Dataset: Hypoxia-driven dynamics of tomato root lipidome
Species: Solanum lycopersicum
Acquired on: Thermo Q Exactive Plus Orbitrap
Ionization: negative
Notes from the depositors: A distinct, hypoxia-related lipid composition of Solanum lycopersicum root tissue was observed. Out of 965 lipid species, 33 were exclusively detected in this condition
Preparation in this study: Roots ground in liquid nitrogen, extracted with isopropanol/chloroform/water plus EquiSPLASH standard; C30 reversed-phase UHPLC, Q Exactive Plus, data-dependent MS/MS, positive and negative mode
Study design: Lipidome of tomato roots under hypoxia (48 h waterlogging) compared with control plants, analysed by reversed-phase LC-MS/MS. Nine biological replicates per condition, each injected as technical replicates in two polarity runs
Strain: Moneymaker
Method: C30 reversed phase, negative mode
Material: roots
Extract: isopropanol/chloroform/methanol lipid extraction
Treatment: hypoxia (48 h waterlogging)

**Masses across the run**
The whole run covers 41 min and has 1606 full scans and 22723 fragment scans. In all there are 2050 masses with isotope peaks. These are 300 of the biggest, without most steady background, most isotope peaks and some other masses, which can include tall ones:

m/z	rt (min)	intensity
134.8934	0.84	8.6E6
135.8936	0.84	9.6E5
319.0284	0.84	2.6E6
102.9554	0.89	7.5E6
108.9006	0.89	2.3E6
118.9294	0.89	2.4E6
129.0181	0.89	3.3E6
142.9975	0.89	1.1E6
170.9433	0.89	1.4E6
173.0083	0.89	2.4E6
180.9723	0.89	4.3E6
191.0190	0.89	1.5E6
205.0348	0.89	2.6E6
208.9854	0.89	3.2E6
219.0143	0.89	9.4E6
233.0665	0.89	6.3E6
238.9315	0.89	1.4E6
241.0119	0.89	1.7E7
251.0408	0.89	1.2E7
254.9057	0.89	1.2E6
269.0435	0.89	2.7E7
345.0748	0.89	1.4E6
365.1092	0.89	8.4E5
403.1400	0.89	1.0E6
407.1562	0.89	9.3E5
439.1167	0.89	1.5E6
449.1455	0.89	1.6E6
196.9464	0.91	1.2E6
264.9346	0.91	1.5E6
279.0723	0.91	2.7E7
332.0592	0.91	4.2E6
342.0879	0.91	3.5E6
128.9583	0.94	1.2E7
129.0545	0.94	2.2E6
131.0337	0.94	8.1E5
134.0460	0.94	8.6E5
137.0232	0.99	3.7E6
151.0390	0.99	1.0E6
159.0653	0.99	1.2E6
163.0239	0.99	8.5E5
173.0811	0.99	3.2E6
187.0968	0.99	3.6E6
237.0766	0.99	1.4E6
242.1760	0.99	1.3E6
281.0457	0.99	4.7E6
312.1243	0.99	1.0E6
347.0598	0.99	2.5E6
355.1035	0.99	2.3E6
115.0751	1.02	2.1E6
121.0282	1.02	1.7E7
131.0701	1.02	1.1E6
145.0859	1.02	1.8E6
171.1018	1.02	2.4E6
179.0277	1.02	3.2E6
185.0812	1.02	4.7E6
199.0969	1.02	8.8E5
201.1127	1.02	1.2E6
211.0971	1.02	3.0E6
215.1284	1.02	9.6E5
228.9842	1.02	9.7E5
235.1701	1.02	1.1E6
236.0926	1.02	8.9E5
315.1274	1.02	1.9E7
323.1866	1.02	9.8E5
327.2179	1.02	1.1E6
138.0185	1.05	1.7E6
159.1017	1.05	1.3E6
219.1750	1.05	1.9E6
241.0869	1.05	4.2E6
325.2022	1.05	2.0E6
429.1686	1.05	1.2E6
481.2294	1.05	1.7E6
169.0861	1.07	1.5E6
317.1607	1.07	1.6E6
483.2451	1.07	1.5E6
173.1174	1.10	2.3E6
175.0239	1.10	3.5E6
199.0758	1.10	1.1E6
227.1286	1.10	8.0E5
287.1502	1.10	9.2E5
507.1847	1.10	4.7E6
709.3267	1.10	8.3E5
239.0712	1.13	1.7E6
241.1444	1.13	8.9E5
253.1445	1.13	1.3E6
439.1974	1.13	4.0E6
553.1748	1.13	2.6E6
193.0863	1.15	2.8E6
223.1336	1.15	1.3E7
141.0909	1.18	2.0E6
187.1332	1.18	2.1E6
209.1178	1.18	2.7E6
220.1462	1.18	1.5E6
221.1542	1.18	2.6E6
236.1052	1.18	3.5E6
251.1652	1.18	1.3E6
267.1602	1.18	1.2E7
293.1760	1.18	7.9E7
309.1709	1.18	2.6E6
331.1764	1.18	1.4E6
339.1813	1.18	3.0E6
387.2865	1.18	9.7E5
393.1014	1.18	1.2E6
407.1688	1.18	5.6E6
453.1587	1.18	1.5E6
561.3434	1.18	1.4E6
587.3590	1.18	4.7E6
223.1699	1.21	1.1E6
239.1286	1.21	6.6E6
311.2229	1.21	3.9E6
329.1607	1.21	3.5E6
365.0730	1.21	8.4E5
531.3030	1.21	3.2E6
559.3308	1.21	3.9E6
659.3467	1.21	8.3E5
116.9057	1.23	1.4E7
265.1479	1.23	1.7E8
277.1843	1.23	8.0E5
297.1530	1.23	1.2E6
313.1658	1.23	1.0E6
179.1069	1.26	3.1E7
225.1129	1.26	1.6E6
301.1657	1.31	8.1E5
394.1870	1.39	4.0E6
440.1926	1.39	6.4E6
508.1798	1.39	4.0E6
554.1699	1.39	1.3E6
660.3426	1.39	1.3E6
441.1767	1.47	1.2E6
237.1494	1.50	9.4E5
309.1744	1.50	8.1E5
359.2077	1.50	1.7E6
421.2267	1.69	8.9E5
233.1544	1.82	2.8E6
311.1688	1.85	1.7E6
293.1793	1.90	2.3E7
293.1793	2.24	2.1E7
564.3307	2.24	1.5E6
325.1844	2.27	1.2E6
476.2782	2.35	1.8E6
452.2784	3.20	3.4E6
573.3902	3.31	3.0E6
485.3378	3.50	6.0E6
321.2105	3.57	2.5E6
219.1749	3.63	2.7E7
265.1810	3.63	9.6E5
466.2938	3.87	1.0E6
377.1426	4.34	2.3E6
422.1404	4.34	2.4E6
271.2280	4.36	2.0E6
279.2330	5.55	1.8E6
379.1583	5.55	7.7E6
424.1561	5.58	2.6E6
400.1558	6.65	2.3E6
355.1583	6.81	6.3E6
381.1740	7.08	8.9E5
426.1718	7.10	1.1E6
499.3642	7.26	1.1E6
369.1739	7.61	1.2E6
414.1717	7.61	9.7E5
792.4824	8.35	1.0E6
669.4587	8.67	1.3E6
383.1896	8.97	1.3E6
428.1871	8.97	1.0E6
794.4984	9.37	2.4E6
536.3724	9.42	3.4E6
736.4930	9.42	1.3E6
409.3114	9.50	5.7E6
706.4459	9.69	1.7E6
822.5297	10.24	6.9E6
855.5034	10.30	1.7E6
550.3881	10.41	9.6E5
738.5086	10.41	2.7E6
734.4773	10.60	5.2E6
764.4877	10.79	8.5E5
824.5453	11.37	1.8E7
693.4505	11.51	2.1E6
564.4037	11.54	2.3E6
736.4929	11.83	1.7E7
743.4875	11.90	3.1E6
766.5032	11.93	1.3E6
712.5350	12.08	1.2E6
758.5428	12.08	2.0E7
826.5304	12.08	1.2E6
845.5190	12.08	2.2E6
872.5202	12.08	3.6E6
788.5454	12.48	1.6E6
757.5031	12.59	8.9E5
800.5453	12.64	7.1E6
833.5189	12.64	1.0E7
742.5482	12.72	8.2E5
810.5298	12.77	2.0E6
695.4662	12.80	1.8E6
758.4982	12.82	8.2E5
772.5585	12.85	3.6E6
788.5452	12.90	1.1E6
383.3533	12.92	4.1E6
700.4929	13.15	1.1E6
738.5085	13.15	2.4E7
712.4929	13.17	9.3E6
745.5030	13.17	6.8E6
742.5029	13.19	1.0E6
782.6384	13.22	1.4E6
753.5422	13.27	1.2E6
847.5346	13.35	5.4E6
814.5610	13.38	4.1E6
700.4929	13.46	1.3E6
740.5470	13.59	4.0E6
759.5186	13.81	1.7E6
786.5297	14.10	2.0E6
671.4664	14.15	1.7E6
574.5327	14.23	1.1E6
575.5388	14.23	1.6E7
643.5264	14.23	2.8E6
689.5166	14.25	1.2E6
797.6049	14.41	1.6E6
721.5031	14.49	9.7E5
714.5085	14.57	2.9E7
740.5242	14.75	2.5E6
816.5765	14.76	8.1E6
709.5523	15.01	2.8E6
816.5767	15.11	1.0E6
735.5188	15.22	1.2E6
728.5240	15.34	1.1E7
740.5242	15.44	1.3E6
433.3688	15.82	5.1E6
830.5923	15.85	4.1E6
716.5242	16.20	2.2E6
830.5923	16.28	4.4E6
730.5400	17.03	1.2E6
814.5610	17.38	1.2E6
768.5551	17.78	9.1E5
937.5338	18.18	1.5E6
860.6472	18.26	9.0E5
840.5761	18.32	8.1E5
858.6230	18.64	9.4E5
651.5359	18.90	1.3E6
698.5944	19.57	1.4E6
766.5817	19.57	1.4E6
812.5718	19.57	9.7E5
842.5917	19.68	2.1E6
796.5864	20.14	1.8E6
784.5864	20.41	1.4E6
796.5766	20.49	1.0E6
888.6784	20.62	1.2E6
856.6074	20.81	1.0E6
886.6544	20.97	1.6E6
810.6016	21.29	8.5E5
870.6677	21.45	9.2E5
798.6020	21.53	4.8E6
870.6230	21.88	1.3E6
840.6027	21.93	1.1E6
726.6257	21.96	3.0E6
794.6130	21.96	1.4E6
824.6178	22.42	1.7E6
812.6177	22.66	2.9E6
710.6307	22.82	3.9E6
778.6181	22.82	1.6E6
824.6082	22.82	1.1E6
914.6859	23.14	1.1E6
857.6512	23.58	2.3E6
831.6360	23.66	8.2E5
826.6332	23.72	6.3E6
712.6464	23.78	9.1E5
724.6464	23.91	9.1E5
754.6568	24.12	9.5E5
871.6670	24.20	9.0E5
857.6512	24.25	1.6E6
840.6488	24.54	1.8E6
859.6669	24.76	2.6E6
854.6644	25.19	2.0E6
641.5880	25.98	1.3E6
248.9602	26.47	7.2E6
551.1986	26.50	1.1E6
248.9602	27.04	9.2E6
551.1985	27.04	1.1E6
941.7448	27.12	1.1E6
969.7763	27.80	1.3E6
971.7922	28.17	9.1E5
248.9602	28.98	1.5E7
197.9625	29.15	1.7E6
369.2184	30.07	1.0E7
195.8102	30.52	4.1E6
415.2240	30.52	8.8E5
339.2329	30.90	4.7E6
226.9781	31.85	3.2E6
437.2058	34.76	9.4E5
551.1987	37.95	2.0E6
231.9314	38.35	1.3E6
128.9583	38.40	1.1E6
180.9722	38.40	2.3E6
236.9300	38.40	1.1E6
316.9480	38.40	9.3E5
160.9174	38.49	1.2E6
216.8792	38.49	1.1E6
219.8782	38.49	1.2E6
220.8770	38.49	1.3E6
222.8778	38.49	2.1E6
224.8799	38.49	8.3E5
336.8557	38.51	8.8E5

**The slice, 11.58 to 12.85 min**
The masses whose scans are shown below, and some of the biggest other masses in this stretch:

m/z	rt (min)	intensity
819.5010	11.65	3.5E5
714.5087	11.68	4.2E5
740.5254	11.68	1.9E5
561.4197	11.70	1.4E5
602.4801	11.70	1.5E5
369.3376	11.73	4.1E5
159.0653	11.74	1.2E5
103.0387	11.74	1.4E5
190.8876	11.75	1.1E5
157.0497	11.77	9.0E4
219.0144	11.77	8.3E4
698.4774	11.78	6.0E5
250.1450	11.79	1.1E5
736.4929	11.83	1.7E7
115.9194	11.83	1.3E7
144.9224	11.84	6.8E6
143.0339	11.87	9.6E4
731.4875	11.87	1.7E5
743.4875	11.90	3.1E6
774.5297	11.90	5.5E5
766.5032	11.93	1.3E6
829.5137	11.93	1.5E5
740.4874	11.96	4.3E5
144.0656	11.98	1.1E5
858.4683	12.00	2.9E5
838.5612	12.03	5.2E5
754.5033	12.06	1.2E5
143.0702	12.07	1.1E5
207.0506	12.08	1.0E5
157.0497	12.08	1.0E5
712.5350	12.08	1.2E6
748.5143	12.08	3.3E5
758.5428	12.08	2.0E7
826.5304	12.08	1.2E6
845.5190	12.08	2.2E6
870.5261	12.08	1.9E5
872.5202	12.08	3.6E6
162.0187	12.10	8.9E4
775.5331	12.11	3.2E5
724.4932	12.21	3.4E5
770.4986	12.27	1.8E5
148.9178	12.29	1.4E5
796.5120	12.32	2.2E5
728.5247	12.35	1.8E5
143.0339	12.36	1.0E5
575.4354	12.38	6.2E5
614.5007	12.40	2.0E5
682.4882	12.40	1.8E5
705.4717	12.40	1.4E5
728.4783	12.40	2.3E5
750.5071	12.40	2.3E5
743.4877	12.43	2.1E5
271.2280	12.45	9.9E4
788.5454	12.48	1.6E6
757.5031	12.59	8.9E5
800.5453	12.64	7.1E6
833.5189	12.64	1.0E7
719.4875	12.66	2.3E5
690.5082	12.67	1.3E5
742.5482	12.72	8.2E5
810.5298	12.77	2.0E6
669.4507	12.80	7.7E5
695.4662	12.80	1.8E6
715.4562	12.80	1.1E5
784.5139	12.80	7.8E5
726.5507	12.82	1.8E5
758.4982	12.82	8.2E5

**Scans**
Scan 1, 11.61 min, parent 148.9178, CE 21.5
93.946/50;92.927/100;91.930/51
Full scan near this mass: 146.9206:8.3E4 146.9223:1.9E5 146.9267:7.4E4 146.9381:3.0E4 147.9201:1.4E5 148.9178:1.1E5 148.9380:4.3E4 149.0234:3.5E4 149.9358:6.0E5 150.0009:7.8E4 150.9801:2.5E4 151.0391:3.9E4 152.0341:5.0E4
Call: Likely inorganic or metal-containing ion. A better scan would help confirm this. Estimated probability 0.78.

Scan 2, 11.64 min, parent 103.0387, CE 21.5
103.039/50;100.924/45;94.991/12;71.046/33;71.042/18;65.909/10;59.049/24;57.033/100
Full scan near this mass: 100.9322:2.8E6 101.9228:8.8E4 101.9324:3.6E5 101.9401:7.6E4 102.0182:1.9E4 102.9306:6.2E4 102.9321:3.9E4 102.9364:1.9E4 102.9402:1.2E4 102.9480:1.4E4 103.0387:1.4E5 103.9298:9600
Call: Precursor loses CH2O2 to 57.033. Formula: undetermined. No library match. The spectrum may be mixed.

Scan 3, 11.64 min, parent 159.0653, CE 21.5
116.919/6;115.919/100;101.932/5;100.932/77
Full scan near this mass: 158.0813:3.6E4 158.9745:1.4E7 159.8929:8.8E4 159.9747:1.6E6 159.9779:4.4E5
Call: Likely inorganic or metal-containing ion. Estimated probability 0.80. The spectrum may be mixed.

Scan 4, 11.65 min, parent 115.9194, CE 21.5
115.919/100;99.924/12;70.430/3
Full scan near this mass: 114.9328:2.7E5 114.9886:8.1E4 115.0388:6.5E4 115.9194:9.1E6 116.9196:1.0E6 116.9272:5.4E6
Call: Likely inorganic or metal-containing ion. A better scan would help confirm this. Estimated probability 0.78.

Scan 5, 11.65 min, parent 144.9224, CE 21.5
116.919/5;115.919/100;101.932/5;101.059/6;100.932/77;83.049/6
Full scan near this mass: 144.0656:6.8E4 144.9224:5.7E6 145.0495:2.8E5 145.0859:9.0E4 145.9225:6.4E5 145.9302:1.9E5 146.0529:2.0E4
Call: Likely inorganic or metal-containing ion. Estimated probability 0.80.

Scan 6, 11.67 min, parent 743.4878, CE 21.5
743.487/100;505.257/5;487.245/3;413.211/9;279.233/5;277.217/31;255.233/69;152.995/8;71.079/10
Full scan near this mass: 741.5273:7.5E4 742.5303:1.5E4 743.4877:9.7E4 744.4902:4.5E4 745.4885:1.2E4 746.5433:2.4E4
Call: Fragments are those of a phosphatidylglycerol (or its isomer BMP). Mass fits PG 16:0_18:3, C40H73O10P, as [M-H]-.
Assigned peaks:
- 743.487 C40H72O10P- precursor
- 505.257 C24H42O9P-
- 413.211 C21H34O6P-
- 279.233 C18H31O2-
- 277.217 C18H29O2-
- 255.233 C16H31O2-

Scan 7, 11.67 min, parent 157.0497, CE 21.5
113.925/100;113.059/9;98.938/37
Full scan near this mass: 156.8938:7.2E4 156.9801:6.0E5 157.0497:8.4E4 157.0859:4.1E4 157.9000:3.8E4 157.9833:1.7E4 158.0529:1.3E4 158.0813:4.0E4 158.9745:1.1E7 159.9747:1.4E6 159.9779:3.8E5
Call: Likely inorganic or metal-containing ion. Estimated probability 0.80. The spectrum may be mixed.

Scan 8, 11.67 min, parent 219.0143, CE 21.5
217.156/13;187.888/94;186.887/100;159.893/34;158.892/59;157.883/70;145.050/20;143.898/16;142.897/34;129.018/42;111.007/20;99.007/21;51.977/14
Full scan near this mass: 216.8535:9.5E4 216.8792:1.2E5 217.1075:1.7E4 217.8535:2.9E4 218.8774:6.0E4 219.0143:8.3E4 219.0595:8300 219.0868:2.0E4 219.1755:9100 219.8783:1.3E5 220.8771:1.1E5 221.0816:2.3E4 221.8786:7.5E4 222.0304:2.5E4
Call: Likely inorganic or metal-containing ion. Estimated probability 0.80. The spectrum may be mixed.

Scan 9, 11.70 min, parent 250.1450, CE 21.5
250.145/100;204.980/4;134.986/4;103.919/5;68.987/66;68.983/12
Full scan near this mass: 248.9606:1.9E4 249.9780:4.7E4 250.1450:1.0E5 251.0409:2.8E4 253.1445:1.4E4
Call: Likely inorganic or metal-containing ion. A better scan would help confirm this. Estimated probability 0.78.

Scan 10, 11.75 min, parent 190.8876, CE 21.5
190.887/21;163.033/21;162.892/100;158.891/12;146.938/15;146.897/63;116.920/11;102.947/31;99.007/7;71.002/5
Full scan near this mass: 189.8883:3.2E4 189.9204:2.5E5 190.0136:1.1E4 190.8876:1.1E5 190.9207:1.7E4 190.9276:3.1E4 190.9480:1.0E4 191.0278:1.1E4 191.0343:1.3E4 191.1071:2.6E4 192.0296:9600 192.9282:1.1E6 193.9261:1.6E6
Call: Likely inorganic or metal-containing ion. Estimated probability 0.80. The spectrum may be mixed.

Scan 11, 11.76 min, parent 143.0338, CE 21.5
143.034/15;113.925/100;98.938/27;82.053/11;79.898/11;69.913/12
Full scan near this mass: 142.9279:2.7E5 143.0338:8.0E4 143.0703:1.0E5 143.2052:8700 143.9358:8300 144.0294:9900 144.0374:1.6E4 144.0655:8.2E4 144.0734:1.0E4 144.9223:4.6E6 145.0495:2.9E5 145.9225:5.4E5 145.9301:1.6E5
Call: Likely inorganic or metal-containing ion. A better scan would help confirm this. Estimated probability 0.78. The spectrum may be mixed.

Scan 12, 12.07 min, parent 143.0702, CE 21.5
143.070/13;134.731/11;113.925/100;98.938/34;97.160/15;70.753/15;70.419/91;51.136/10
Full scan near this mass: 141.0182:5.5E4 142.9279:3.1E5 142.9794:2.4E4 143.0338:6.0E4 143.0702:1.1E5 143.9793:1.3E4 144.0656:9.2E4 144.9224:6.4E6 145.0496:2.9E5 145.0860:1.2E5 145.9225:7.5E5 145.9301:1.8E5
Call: Likely inorganic or metal-containing ion. Estimated probability 0.80. The spectrum may be mixed.

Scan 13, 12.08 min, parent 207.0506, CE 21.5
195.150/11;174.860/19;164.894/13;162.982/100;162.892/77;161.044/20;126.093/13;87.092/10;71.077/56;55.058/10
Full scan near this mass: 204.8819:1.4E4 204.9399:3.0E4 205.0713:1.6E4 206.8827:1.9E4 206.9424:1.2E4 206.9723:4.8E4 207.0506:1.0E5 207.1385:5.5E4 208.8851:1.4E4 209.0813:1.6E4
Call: Likely inorganic or metal-containing ion. Estimated probability 0.80. The spectrum may be mixed.

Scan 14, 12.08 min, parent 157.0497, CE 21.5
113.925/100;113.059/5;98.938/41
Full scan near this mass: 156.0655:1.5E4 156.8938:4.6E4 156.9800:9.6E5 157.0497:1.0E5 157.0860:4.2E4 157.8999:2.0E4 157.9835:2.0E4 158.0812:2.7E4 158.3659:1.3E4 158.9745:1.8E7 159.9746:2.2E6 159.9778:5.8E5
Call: Likely inorganic or metal-containing ion. Estimated probability 0.80. The spectrum may be mixed.

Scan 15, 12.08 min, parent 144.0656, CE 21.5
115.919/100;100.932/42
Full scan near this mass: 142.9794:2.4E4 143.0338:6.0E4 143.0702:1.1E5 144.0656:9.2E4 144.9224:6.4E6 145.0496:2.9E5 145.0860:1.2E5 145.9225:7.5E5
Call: Likely inorganic or metal-containing ion. Estimated probability 0.80.

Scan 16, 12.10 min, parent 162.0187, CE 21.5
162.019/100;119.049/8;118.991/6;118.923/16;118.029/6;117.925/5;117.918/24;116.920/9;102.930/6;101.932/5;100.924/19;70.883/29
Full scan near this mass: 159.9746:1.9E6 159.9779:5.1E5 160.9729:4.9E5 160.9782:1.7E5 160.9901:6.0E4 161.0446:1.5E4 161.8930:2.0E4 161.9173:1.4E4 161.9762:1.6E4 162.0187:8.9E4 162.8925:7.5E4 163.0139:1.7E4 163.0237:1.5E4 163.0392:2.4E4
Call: Likely inorganic or metal-containing ion. Estimated probability 0.80.

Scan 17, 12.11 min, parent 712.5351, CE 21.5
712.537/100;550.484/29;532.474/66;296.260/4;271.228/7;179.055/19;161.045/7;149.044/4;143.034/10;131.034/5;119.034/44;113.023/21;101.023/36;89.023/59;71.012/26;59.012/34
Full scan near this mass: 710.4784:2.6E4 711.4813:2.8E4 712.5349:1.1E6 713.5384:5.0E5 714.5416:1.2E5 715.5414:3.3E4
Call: The ion is C40H74NO9-.

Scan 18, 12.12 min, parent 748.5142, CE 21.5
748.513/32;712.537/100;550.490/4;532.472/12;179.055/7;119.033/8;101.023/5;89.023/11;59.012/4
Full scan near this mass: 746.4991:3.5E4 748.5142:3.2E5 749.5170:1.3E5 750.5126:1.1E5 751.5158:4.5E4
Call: Elutes with scan 17, and the two masses fit one molecule, C40H75NO9, as [M-H]- there and [M+Cl]- here. Likely the lipid HexCer 34:2;O3 (C40H75NO9, [M+Cl]-). A better scan would help confirm this. Estimated probability 0.82.
Assigned peaks:
- 748.513 C40H75ClNO9- precursor
- 712.537 C40H74NO9- loss of HCl
- 532.472 C34H62NO3-
- 179.055 C6H11O6-

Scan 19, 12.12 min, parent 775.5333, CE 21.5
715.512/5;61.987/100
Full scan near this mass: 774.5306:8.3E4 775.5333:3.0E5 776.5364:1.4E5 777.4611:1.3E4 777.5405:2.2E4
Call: Elutes with scan 18, and together they fit one molecule, C40H75NO9, as [M+Cl]- there and [M+NO3]- here. Without that clue: The ion is C41H77NO10P-. The selected precursor is its M+1 isotope peak.

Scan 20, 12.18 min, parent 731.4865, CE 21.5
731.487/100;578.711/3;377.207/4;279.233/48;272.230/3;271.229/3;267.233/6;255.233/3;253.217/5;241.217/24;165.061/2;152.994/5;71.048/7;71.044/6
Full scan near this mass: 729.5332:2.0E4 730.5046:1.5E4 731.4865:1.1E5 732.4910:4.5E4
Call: C39H72O10P-; most likely C39H73O10P as [M-H]-. No structure assigned. Estimated probability 0.93.
Assigned peaks:
- 731.487 C39H72O10P- precursor
- 279.233 C18H31O2-
- 267.233 C17H31O2-
- 255.233 C16H31O2-
- 253.217 C16H29O2-
- 241.217 C15H29O2-

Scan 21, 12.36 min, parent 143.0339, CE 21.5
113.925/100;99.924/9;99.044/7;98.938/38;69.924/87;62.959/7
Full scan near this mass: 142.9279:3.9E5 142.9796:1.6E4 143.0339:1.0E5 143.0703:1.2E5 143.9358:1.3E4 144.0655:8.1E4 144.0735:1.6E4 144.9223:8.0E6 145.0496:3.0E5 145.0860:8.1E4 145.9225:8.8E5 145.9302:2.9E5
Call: Likely inorganic or metal-containing ion. A better scan would help confirm this. Estimated probability 0.78. The spectrum may be mixed.

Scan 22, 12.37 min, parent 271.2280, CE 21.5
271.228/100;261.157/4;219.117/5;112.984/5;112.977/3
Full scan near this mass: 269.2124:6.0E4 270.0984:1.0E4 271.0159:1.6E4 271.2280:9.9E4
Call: Best ion formula, uncertain: C16H31O3-.

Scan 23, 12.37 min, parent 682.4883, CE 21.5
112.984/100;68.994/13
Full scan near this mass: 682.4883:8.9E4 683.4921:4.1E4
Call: Best ion formula, uncertain: C36H69NNaO9-. This ion alone may not settle the call.

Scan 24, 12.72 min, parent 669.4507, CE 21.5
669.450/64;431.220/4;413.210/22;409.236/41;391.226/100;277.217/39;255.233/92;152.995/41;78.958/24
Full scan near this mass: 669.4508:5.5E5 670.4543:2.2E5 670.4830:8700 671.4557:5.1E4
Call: PA 16:0_18:3, C37H67O8P, [M-H]-; phosphatidic acid by its class-specific fragments.
Assigned peaks:
- 669.450 C37H66O8P- precursor
- 431.220 C21H36O7P-
- 413.210 C21H34O6P-
- 409.236 C19H38O7P-
- 391.226 C19H36O6P-
- 277.217 C18H29O2-
- 255.233 C16H31O2-

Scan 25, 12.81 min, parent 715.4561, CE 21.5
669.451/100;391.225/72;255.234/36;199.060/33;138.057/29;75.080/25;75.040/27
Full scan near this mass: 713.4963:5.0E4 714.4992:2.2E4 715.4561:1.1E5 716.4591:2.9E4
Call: Comes out with scan 24, and together they fit one molecule, C37H67O8P, as [M-H]- there and [M+HCOO]- here. So this ion is probably C38H68O10P-.
Assigned peaks:
- 669.451 C37H66O8P- loss of CH2O2
- 391.225 C19H36O6P-
- 199.060 C9H11O5-

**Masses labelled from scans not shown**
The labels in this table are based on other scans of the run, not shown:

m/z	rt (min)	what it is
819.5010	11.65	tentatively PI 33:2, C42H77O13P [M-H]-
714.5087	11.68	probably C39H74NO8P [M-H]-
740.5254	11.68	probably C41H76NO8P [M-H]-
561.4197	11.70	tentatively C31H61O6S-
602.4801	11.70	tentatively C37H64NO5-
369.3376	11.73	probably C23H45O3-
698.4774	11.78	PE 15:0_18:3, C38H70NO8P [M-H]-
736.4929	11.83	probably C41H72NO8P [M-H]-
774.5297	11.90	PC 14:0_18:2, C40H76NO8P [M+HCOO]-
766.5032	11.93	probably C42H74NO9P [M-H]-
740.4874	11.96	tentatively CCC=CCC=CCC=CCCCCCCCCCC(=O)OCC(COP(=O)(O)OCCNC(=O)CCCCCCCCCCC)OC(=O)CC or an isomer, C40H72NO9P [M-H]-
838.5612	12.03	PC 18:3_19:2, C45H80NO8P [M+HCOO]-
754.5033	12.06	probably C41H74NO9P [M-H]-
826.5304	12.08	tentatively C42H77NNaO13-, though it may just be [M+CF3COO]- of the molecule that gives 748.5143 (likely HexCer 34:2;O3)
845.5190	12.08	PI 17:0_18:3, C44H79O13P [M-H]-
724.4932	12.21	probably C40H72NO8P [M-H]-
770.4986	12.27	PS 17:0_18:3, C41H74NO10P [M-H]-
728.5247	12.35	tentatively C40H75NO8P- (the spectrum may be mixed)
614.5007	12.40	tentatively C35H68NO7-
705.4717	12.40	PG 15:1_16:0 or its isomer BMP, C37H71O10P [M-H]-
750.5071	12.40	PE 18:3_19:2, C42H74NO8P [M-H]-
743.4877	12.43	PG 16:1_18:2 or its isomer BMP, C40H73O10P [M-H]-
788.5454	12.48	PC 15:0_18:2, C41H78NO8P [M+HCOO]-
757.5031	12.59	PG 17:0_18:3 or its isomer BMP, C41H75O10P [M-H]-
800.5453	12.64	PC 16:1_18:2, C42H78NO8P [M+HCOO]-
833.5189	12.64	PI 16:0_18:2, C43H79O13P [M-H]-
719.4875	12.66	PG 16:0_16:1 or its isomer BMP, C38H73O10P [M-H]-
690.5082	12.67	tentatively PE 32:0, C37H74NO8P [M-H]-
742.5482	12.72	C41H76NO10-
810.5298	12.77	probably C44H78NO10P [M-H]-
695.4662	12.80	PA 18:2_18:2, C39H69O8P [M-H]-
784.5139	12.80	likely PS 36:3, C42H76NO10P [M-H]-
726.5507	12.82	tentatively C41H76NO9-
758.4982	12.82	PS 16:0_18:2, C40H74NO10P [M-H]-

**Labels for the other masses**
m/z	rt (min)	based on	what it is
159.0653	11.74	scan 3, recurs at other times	probably an inorganic or metal-containing ion (perhaps background, or a peak's tail)
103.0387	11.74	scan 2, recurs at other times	not assigned (perhaps background, or a peak's tail)
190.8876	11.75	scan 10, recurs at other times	probably an inorganic or metal-containing ion (perhaps background, or a peak's tail)
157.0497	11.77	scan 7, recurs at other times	probably an inorganic or metal-containing ion (perhaps background, or a peak's tail)
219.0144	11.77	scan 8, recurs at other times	probably an inorganic or metal-containing ion (perhaps background, or a peak's tail)
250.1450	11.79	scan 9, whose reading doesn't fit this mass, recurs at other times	not assigned (perhaps background, or a peak's tail)
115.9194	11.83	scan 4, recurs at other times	probably an inorganic or metal-containing ion (perhaps background, or a peak's tail)
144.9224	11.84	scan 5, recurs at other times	probably an inorganic or metal-containing ion (perhaps background, or a peak's tail)
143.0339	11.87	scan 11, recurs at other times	probably an inorganic or metal-containing ion (perhaps background, or a peak's tail)
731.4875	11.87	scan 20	probably C39H73O10P [M-H]-
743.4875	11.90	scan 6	PG 16:0_18:3 or its isomer BMP, C40H73O10P [M-H]-
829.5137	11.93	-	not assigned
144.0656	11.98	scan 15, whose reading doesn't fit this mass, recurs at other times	not assigned (perhaps background, or a peak's tail)
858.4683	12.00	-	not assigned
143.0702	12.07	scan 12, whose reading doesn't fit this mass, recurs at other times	not assigned (perhaps background, or a peak's tail)
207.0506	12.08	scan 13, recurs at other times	probably an inorganic or metal-containing ion (perhaps background, or a peak's tail)
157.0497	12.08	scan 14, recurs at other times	probably an inorganic or metal-containing ion (perhaps background, or a peak's tail)
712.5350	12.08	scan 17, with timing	probably [M-H]- of the molecule that gives 748.5143 (likely HexCer 34:2;O3)
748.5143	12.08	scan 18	likely HexCer 34:2;O3, C40H75NO9 [M+Cl]-
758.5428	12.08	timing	probably [M+HCOO]- of the molecule that gives 748.5143 (likely HexCer 34:2;O3)
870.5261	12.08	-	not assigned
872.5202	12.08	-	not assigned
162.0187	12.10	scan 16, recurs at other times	probably an inorganic or metal-containing ion (perhaps background, or a peak's tail)
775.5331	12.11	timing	probably [M+NO3]- of the molecule that gives 748.5143 (likely HexCer 34:2;O3)
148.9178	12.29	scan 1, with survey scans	probably an isotope peak of 146.9206
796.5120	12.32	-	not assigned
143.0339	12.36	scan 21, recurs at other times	probably an inorganic or metal-containing ion (perhaps background, or a peak's tail)
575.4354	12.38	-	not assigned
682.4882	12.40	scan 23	tentatively C36H69NNaO9-
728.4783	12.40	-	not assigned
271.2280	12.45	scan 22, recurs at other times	tentatively C16H31O3- (perhaps background, or a peak's tail)
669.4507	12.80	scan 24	PA 16:0_18:3, C37H67O8P [M-H]-
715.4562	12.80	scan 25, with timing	probably [M+HCOO]- of the molecule that gives 669.4507 (PA 16:0_18:3)

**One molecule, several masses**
- At 12.08 min, 4 masses probably come from one molecule, likely HexCer 34:2;O3 (C40H75NO9): 748.5143 [M+Cl]-, 712.5350 [M-H]-, 758.5428 [M+HCOO]- and 775.5331 [M+NO3]-.
- At 12.80 min, 2 masses probably come from one molecule, PA 16:0_18:3 (C37H67O8P): 669.4507 [M-H]- and 715.4562 [M+HCOO]-.